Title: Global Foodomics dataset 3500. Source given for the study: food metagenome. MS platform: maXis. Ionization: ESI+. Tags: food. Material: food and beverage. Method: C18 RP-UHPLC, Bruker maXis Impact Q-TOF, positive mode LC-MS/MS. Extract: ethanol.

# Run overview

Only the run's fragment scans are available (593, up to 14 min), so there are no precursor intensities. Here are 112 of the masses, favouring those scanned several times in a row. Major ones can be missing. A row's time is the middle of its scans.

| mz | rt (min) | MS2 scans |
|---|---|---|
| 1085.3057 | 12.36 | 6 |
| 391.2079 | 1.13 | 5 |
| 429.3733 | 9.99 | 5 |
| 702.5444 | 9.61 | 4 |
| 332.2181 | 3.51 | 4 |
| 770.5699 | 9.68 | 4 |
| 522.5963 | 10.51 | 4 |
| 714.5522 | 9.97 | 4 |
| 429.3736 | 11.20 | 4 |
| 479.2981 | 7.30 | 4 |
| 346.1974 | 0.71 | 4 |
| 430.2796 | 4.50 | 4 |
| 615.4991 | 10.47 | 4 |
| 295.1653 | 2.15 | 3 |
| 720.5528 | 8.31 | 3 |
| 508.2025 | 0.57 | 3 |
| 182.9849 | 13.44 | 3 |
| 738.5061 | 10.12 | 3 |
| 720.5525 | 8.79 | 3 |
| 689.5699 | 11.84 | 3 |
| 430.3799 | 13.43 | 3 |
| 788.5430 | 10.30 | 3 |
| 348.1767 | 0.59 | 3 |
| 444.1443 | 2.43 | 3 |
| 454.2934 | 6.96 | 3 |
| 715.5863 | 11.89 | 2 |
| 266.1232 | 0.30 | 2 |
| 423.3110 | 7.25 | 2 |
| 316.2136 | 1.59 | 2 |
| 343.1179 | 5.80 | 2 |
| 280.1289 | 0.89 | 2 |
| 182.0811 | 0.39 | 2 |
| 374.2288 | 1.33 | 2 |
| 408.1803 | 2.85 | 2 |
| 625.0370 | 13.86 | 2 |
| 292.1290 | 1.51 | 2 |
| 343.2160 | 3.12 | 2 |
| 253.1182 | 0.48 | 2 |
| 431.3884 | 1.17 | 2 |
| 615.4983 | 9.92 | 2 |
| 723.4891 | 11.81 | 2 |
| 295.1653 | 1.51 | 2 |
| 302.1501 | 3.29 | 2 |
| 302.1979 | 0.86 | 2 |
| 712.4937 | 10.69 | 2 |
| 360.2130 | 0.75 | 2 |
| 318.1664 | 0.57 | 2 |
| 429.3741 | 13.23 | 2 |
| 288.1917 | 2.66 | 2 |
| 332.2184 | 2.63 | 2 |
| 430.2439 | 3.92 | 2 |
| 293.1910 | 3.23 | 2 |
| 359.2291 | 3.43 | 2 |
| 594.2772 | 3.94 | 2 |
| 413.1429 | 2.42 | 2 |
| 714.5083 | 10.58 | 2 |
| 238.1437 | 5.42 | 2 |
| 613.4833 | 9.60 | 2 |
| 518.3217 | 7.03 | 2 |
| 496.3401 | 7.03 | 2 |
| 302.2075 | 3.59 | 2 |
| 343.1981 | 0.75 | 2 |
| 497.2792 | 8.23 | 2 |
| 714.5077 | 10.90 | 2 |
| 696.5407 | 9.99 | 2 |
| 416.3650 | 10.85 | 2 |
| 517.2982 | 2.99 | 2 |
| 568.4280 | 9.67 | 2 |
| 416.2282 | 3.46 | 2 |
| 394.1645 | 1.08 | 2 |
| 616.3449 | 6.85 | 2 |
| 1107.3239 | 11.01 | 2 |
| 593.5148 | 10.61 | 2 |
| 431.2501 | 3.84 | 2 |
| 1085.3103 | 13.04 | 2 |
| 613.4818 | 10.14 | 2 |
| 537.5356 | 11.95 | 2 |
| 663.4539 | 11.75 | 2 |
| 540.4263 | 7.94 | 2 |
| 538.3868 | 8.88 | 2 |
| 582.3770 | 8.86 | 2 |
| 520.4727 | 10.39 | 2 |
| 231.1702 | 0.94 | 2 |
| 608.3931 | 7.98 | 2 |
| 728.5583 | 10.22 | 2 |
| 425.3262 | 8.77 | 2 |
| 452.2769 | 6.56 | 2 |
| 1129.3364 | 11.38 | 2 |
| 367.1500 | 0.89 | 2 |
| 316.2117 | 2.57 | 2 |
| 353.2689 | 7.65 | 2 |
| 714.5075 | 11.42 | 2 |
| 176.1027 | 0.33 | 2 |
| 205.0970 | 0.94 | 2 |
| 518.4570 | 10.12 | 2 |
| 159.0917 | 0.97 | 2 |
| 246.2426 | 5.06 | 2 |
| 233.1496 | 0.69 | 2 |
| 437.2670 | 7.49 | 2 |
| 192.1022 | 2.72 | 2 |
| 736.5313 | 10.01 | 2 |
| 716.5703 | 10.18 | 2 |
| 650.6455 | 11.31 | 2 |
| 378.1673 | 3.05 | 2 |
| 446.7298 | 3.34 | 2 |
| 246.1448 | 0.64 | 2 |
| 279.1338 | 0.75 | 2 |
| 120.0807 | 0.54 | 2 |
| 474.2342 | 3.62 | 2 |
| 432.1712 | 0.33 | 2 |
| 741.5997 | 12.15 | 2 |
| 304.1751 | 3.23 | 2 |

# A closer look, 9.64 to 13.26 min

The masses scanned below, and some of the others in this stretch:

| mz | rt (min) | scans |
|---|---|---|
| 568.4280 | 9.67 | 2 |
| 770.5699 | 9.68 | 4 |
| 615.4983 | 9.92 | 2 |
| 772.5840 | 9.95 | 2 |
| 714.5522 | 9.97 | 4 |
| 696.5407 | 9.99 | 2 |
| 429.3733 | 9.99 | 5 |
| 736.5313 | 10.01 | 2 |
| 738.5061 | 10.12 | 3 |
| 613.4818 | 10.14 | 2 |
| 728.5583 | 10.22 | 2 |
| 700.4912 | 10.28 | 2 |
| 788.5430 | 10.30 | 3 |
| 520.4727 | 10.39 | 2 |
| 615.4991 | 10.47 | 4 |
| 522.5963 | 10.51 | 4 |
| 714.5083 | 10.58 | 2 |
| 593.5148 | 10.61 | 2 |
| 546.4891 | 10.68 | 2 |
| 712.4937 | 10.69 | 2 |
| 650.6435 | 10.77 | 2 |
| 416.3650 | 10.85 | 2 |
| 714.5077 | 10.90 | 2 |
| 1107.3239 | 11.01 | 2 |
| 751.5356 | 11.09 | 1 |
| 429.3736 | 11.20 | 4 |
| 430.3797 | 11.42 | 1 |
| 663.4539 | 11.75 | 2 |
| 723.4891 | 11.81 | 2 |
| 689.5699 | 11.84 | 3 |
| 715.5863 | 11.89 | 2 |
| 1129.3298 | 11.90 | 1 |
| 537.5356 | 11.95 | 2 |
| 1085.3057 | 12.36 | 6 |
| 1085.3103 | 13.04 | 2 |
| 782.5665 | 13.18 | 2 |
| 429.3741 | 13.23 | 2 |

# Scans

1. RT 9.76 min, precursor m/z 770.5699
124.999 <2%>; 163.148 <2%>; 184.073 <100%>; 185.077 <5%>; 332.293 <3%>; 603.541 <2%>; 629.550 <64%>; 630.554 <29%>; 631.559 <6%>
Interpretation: Ion formula C43H81NO8P+; adduct and structure open. Confidence 1.00. Likely class: Glycerophospholipids.
Peaks:
  m/z 184.073 C5H15NO4P+
  m/z 629.550 C41H73O4+

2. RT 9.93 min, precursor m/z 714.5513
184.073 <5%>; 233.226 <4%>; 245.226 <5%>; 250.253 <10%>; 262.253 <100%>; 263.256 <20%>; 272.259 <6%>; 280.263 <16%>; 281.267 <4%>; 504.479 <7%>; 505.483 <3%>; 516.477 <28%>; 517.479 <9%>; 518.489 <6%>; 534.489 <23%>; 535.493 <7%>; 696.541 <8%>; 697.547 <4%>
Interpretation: Tentatively the lipid HexCer 34:2;O3 (C40H75NO9, [M+H]+). Confidence 0.53.
Peaks:
  m/z 245.226 C18H29+
  m/z 250.253 C17H32N+
  m/z 262.253 C18H32N+
  m/z 272.259 C16H34NO2+
  m/z 280.263 C18H34NO+
  m/z 504.479 C33H62NO2+
  m/z 516.477 C34H62NO2+
  m/z 534.489 C34H64NO3+
  m/z 696.541 C40H74NO8+

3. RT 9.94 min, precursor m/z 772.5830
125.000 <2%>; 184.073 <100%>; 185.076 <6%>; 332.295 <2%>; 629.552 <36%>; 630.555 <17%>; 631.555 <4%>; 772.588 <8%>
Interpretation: Ion formula C43H83NO8P+; adduct and structure open. Confidence 0.98. Likely class: Glycerophospholipids.
Peaks:
  m/z 184.073 C5H15NO4P+
  m/z 629.552 C41H73O4+
  m/z 772.588 precursor

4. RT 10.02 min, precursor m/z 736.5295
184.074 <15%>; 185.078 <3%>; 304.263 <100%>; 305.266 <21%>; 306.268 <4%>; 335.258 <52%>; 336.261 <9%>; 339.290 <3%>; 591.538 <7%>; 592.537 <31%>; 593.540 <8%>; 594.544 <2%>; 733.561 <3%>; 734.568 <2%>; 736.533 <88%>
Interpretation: Comes out with scan 2, and the two masses fit one molecule, C40H75NO9, as [M+H]+ there and [M+Na]+ here. Tentatively the lipid HexCer 34:2;O3 (C40H75NO9, [M+Na]+). This scan alone may not settle the call. Confidence 0.52.
Peaks:
  m/z 304.263 C20H34NO+
  m/z 335.258 C21H35O3+
  m/z 736.533 precursor

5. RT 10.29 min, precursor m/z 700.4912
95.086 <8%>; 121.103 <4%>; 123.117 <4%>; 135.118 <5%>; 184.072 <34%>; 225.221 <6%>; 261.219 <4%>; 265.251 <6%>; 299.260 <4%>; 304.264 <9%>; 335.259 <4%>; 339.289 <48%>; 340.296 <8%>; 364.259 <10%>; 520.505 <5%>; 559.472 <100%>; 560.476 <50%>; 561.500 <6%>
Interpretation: Ion formula probably C38H71NO8P+. This scan alone may not settle the call. Confidence 0.75.
Peaks:
  m/z 95.086 C7H11+
  m/z 123.117 C9H15+
  m/z 135.118 C10H15+
  m/z 225.221 C15H29O+
  m/z 304.264 C20H34NO+
  m/z 335.259 C21H35O3+
  m/z 339.289 C21H39O3+
  m/z 559.472 C36H63O4+

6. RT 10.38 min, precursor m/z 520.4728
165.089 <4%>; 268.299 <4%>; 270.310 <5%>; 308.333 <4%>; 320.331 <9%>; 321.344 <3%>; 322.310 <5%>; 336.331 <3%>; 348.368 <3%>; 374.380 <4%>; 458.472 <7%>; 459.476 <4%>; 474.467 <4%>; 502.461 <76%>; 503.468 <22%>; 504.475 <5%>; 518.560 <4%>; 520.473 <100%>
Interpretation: C33H62NO3+; most likely C33H61NO3 as [M+H]+. No structure assigned. Confidence 0.79.
Peaks:
  m/z 268.299 C18H38N+
  m/z 308.333 C21H42N+
  m/z 320.331 C22H42N+
  m/z 322.310 C21H40NO+
  m/z 458.472 C32H60N+
  m/z 474.467 C32H60NO+
  m/z 502.461 C33H60NO2+
  m/z 503.468 C33H61NO2+•
  m/z 520.473 precursor

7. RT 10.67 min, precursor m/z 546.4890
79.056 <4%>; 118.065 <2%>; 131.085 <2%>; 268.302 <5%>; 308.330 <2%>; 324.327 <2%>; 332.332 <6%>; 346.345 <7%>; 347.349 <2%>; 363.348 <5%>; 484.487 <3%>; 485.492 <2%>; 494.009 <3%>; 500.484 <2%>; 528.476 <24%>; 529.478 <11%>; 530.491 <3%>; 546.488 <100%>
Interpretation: Ion formula probably C35H64NO3+.

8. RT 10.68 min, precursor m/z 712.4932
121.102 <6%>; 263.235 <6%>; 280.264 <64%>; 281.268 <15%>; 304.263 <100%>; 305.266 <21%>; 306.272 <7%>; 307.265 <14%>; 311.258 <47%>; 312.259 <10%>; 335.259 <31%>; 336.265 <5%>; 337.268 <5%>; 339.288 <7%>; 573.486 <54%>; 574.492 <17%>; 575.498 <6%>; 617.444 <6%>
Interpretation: Ion formula probably C39H71NO8P+. Confidence 0.70.
Peaks:
  m/z 121.102 C9H13+
  m/z 280.264 C18H34NO+
  m/z 304.263 C20H34NO+
  m/z 311.258 C19H35O3+
  m/z 335.259 C21H35O3+
  m/z 339.288 C21H39O3+
  m/z 573.486 C37H65O4+
Structure candidates for C39H70NO8P [M+H]+, most likely first:
  CCC=CCC=CCC=CCCCCCCCC(=O)NCCOP(=O)(O)OCC(O)COC(=O)CCCCCCCC=CCCCCCC: 0.07
  not listed: 0.93

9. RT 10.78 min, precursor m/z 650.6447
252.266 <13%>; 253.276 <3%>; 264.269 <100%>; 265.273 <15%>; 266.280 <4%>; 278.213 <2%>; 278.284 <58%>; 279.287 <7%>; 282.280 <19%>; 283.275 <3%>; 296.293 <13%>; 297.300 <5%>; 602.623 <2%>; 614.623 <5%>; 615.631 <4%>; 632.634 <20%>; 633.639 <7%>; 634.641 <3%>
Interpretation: ceramide; Cer 42:1;O2; C42H83NO3; [M+H]+.
Peaks:
  m/z 264.269 C18H34N+
  m/z 278.284 C19H36N+
  m/z 282.280 C18H36NO+
  m/z 296.293 C19H38NO+
  m/z 614.623 C42H80NO+
  m/z 632.634 C42H82NO2+

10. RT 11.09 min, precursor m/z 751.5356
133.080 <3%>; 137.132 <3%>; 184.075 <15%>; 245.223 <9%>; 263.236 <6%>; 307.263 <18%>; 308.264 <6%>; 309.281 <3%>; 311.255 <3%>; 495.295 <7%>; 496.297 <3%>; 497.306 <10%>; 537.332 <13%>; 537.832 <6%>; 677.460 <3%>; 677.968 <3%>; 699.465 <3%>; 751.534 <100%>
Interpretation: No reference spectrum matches. No formula scored well. By mass alone: 137.132 C10H17+.

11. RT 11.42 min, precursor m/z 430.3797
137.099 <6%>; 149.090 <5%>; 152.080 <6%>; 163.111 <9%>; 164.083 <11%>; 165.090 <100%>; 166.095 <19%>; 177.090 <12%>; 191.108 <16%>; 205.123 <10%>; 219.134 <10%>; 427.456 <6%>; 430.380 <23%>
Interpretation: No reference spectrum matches. Tentative formulas, best first: C27H48N3O+, score 0.10.

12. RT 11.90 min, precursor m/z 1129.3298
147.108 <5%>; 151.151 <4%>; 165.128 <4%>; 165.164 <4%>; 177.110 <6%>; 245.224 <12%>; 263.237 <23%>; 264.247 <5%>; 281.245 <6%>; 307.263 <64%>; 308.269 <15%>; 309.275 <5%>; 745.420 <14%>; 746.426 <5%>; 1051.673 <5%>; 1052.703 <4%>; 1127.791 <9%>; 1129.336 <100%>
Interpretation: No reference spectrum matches. No formula scored well. By mass alone: 165.164 C12H21+, 165.128 C11H17O+.

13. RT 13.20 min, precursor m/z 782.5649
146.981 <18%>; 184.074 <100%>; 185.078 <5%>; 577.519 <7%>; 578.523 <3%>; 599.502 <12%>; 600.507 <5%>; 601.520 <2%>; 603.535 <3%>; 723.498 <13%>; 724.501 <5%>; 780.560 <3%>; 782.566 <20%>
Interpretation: Ion formula C42H82NNaO8P+; adduct and structure open. Confidence 0.97.
Peaks:
  m/z 146.981 C2H5NaO4P+

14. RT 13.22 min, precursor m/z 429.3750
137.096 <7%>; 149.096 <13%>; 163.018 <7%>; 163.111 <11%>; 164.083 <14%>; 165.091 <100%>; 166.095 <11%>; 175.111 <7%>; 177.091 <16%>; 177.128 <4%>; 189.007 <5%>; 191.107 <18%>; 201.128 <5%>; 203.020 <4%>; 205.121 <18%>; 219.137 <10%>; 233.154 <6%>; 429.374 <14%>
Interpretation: Ion formula C29H49O2+; adduct and structure open. Confidence 0.98. Likely class: Prenol lipids.
Peaks:
  m/z 137.096 C9H13O+
  m/z 149.096 C10H13O+
  m/z 163.111 C11H15O+
  m/z 164.083 C10H12O2+•
  m/z 165.091 C10H13O2+
  m/z 175.111 C12H15O+
  m/z 177.091 C11H13O2+
  m/z 177.128 C12H17O+
  m/z 191.107 C12H15O2+
  m/z 201.128 C14H17O+
  m/z 219.137 C14H19O2+
  m/z 233.154 C15H21O2+
  m/z 429.374 precursor
Structure candidates for C29H48O2 [M+H]+, most likely first:
  Cc1c(C)c2c(c(C)c1O)CCC(C)(C=CCC(C)CCCC(C)CCCC(C)C)O2: 0.26
  not listed: 0.74

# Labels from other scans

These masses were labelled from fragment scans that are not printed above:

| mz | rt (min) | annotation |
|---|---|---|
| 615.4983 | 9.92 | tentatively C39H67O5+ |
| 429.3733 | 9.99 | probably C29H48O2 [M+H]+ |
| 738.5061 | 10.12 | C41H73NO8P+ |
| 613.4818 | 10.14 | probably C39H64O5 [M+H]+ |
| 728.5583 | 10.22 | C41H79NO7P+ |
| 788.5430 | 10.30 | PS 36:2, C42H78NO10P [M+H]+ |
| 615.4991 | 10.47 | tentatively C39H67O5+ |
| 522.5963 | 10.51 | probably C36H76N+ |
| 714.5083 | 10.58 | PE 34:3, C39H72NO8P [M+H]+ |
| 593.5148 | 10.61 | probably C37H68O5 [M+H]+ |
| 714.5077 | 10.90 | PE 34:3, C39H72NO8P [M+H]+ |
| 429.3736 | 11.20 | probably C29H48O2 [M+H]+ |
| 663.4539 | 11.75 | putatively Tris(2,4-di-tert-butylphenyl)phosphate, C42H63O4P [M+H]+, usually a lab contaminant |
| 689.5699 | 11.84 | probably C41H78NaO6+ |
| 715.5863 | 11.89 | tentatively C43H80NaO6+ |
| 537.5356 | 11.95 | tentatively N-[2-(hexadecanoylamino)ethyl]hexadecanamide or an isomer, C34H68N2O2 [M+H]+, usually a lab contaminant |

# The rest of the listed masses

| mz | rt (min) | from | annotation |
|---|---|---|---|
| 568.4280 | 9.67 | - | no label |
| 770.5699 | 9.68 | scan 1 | C43H81NO8P+ |
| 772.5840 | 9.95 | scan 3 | C43H83NO8P+ |
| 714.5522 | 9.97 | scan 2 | tentatively HexCer 34:2;O3, C40H75NO9 [M+H]+ |
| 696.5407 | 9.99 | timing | probably [M+H-H2O]+ of the molecule that gives 714.5522 (tentatively HexCer 34:2;O3) |
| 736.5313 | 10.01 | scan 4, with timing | probably [M+Na]+ of the molecule that gives 714.5522 (tentatively HexCer 34:2;O3) |
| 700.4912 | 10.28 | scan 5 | tentatively C38H71NO8P+ |
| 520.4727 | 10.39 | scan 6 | probably C33H61NO3 [M+H]+ |
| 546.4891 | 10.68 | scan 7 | tentatively C35H64NO3+ |
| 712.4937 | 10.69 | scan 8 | tentatively C39H71NO8P+ |
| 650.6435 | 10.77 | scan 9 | Cer 42:1;O2, C42H83NO3 [M+H]+ |
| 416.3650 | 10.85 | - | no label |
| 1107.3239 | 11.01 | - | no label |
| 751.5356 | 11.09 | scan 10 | no label |
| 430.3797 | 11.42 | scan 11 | no label |
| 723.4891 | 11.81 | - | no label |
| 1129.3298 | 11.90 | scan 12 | no label |
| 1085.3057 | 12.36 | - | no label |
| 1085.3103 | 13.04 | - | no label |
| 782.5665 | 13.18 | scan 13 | C42H82NNaO8P+ |
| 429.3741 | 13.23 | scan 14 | C29H49O2+ |

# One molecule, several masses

- At 9.97 min, 3 masses probably come from one molecule, tentatively HexCer 34:2;O3 (C40H75NO9): 714.5522 [M+H]+, 736.5313 [M+Na]+ and 696.5407 [M+H-H2O]+.